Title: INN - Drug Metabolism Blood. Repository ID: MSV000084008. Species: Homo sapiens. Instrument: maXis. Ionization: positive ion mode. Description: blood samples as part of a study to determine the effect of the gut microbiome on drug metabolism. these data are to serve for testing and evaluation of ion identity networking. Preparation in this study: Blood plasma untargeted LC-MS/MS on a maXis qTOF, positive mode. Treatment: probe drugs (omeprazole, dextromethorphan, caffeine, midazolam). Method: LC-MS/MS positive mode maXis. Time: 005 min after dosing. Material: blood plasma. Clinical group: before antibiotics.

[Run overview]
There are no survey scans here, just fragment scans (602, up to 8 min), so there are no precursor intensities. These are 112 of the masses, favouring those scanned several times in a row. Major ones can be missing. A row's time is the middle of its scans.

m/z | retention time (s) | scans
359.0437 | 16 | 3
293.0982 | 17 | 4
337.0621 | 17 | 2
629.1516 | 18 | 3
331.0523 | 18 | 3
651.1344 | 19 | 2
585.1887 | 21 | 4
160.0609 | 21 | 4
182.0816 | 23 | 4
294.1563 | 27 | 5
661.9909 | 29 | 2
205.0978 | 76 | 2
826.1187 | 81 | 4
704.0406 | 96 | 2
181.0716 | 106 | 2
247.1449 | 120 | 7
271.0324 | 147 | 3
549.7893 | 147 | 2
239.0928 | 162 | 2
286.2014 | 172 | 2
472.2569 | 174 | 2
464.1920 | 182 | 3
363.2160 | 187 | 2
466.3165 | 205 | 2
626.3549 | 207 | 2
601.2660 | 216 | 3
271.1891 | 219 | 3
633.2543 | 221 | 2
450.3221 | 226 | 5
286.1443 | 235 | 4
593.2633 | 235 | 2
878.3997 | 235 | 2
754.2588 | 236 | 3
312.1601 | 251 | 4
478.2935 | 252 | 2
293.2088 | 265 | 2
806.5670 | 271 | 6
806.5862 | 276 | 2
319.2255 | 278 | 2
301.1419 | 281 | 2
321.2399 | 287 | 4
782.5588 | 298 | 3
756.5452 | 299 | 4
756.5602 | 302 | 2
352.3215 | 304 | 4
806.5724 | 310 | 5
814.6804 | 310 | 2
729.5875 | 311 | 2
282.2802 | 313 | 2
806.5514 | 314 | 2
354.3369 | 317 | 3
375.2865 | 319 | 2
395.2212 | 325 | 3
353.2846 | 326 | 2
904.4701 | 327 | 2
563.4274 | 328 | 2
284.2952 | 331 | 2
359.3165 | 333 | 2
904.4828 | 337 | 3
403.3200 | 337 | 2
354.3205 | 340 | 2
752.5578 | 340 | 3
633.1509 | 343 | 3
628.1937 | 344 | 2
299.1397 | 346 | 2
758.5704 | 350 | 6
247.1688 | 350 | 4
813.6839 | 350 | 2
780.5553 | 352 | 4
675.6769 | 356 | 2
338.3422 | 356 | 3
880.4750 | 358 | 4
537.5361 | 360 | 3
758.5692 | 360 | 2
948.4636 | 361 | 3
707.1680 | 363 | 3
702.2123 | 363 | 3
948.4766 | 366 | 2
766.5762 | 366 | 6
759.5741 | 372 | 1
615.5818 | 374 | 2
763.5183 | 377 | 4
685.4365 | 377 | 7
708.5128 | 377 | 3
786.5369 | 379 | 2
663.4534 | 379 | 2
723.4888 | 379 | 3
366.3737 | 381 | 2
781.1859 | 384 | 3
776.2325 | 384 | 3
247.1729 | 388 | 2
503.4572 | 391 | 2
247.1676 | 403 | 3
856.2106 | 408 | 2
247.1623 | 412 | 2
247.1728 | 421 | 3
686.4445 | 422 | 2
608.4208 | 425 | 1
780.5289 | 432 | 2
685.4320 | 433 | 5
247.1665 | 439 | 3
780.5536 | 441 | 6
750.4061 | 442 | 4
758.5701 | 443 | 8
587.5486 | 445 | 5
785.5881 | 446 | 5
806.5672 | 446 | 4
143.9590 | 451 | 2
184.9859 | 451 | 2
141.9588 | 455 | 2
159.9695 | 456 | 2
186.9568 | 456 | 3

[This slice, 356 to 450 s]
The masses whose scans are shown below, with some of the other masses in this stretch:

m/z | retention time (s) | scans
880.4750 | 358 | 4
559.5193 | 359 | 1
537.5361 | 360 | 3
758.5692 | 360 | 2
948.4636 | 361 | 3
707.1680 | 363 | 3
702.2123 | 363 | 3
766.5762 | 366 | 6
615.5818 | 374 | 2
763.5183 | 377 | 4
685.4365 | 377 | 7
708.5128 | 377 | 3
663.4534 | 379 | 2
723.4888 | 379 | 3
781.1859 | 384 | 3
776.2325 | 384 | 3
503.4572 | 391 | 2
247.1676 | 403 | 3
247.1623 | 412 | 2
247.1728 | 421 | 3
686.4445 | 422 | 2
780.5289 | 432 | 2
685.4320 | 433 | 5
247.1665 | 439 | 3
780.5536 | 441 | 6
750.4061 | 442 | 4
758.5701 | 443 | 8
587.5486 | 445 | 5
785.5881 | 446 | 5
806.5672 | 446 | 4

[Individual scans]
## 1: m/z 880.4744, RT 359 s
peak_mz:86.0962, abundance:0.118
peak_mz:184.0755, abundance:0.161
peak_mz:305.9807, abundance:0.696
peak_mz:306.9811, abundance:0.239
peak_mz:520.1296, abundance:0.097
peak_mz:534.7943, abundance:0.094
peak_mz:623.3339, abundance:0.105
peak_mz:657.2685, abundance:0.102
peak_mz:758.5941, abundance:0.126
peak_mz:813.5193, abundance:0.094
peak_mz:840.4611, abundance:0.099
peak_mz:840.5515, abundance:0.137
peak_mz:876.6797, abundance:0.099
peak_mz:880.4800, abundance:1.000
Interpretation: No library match. No formula scored well. By mass alone: 86.0962 C5H12N+.

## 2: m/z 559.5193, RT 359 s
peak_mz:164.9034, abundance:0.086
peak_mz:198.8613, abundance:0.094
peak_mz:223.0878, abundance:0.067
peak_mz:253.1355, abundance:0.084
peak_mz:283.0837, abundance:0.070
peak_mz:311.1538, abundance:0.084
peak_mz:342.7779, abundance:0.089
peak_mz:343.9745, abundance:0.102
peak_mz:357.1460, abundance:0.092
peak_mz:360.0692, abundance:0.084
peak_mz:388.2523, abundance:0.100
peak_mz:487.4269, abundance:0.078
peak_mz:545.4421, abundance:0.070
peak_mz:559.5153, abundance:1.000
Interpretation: Tentative composition C34H68N2NaO2+. Another ion of the same compound would help confirm this.

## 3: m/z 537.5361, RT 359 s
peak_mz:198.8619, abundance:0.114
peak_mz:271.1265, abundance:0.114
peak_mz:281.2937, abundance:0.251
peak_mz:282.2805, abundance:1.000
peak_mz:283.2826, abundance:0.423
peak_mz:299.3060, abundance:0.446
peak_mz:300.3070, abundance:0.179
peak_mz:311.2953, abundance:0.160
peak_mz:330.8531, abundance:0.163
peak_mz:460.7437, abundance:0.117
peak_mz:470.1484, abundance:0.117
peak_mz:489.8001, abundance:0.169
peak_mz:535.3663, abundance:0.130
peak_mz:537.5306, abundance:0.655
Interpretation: Fragments: 311.2953 C20H39O2+, 299.3060 C18H39N2O+, 282.2805 C18H36NO+, 281.2937 C18H37N2+. Tentative composition C34H69N2O2+.

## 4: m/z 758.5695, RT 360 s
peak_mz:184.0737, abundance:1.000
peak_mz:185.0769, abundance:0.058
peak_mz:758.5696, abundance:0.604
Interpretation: Tentatively the lipid PC 34:2 (C42H80NO8P, [M+H]+). (p = 0.54)

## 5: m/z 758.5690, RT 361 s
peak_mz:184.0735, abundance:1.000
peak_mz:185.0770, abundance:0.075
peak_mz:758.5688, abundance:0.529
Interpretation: Ion C42H81NO8P+, likely [M+H]+ of C42H80NO8P; structure open. (p = 0.94) Class: Glycerophospholipids.

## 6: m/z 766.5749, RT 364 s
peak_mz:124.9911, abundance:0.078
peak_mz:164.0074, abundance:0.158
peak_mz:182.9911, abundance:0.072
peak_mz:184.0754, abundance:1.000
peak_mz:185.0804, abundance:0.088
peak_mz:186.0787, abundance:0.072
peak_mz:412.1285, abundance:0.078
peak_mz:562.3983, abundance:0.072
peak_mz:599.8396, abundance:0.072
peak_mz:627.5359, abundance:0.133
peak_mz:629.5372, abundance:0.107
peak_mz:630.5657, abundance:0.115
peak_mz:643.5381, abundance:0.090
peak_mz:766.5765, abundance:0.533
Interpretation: Fragments: 627.5359 C41H71O4+, 562.3983 C33H57NO4P+. [M+H]+ of PC O-36:5, C44H80NO7P (rule-based lipid annotation). Only the total of carbons and double bonds is known.

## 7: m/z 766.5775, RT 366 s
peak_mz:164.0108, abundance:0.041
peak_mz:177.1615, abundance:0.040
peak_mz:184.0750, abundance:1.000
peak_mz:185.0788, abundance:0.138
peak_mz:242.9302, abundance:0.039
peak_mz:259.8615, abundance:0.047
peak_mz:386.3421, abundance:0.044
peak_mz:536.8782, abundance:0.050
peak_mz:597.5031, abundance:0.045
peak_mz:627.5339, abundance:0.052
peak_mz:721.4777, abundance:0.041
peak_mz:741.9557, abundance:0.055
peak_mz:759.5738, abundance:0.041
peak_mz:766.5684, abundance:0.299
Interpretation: Fragments: 386.3421 C26H44NO+, 164.0108 C4H7NO4P+. Lipid: PC O-36:5 (C44H80NO7P, [M+H]+). Only the total of carbons and double bonds is known.

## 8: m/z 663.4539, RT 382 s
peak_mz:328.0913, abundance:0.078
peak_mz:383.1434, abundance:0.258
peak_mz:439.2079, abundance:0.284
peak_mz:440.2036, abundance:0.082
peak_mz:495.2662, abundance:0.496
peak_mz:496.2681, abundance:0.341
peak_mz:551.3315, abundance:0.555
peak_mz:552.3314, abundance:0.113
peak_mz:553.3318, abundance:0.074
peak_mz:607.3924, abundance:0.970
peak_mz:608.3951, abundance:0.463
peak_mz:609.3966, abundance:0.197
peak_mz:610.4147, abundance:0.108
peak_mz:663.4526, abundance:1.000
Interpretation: The precursor loses C4H8 (butene) to 607.3924. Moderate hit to Tris(2,4-di-tert-butylphenyl)phosphate, CC(C)(C)c1ccc(OP(=O)(Oc2ccc(C(C)(C)C)cc2C(C)(C)C)Oc2ccc(C(C)(C)C)cc2C(C)(C)C)c(C(C)(C)C)c1; C42H63O4P as [M+H]+. The formula is firmer than the structure. Compound class: Organic acids and derivatives / Organic phosphoric acids and derivatives.

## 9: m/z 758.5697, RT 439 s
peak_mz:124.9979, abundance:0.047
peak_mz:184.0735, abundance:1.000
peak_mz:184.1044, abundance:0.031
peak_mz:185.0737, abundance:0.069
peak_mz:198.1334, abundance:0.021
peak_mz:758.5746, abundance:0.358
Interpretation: phosphatidylcholine; PC 34:2; C42H80NO8P; [M+H]+.

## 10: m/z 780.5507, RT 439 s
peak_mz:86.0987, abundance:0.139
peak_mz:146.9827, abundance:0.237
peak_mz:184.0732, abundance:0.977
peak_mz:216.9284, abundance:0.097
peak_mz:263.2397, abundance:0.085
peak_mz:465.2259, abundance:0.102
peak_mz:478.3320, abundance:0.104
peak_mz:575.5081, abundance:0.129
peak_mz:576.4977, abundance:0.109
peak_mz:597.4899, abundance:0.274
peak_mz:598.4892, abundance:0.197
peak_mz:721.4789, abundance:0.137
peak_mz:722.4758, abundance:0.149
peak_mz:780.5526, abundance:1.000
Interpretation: Elutes with scan 9, and together they fit one molecule, C42H80NO8P, as [M+H]+ there and [M+Na]+ here. The ion is then C42H80NNaO8P+.

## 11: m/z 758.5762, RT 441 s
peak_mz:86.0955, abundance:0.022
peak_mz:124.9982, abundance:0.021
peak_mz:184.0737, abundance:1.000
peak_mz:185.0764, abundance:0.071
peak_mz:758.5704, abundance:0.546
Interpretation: Ion C42H81NO8P+, likely [M+H]+ of C42H80NO8P; structure open. (p = 0.94) Class: Glycerophospholipids.

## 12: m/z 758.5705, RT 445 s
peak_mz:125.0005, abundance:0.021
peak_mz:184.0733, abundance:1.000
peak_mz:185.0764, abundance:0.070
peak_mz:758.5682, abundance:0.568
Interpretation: Fragments are those of a phosphatidylcholine. Mass fits PC 34:2, C42H80NO8P, as [M+H]+.

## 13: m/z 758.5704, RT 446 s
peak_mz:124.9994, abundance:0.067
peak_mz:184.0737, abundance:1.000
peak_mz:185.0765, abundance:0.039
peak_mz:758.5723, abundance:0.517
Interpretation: Level 3: PC 34:2 | C42H80NO8P | [M+H]+.

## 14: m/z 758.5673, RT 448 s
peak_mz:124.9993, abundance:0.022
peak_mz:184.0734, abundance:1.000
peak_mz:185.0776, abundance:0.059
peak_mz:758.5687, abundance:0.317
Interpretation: PC 34:2, C42H80NO8P, [M+H]+; phosphatidylcholine by its class-specific fragments.

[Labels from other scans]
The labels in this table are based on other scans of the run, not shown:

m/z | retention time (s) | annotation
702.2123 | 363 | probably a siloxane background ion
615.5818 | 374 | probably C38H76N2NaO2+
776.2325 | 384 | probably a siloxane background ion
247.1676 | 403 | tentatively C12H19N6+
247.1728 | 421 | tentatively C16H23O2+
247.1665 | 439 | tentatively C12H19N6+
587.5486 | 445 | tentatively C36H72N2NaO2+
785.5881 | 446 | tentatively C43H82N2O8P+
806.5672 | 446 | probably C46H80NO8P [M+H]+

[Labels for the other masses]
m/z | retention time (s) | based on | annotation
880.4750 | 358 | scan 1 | not assigned
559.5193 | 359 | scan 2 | tentatively C34H68N2NaO2+
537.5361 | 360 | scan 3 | tentatively C34H69N2O2+
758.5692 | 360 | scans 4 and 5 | tentatively PC 34:2, C42H80NO8P [M+H]+
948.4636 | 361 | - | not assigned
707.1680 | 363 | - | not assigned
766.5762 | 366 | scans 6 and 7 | PC O-36:5, C44H80NO7P [M+H]+
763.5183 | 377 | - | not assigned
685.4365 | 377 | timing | probably [M+Na]+ of the molecule that gives 663.4534 (tentatively Tris(2,4-di-tert-butylphenyl)phosphate or an isomer), usually a lab contaminant
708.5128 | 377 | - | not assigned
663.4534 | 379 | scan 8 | tentatively Tris(2,4-di-tert-butylphenyl)phosphate or an isomer, C42H63O4P [M+H]+, usually a lab contaminant
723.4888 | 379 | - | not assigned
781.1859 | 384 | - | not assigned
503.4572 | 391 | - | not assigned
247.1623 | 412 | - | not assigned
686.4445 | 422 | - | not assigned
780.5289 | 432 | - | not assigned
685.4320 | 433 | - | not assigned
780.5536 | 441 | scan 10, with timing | probably [M+Na]+ of the molecule that gives 758.5701 (PC 34:2)
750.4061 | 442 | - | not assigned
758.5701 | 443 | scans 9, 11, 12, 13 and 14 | PC 34:2, C42H80NO8P [M+H]+

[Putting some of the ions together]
- At 379 s, 2 masses probably come from one molecule, tentatively Tris(2,4-di-tert-butylphenyl)phosphate or an isomer (C42H63O4P), usually a lab contaminant: 663.4534 [M+H]+ and 685.4365 [M+Na]+.
- At 443 s, 2 masses probably come from one molecule, PC 34:2 (C42H80NO8P): 758.5701 [M+H]+ and 780.5536 [M+Na]+.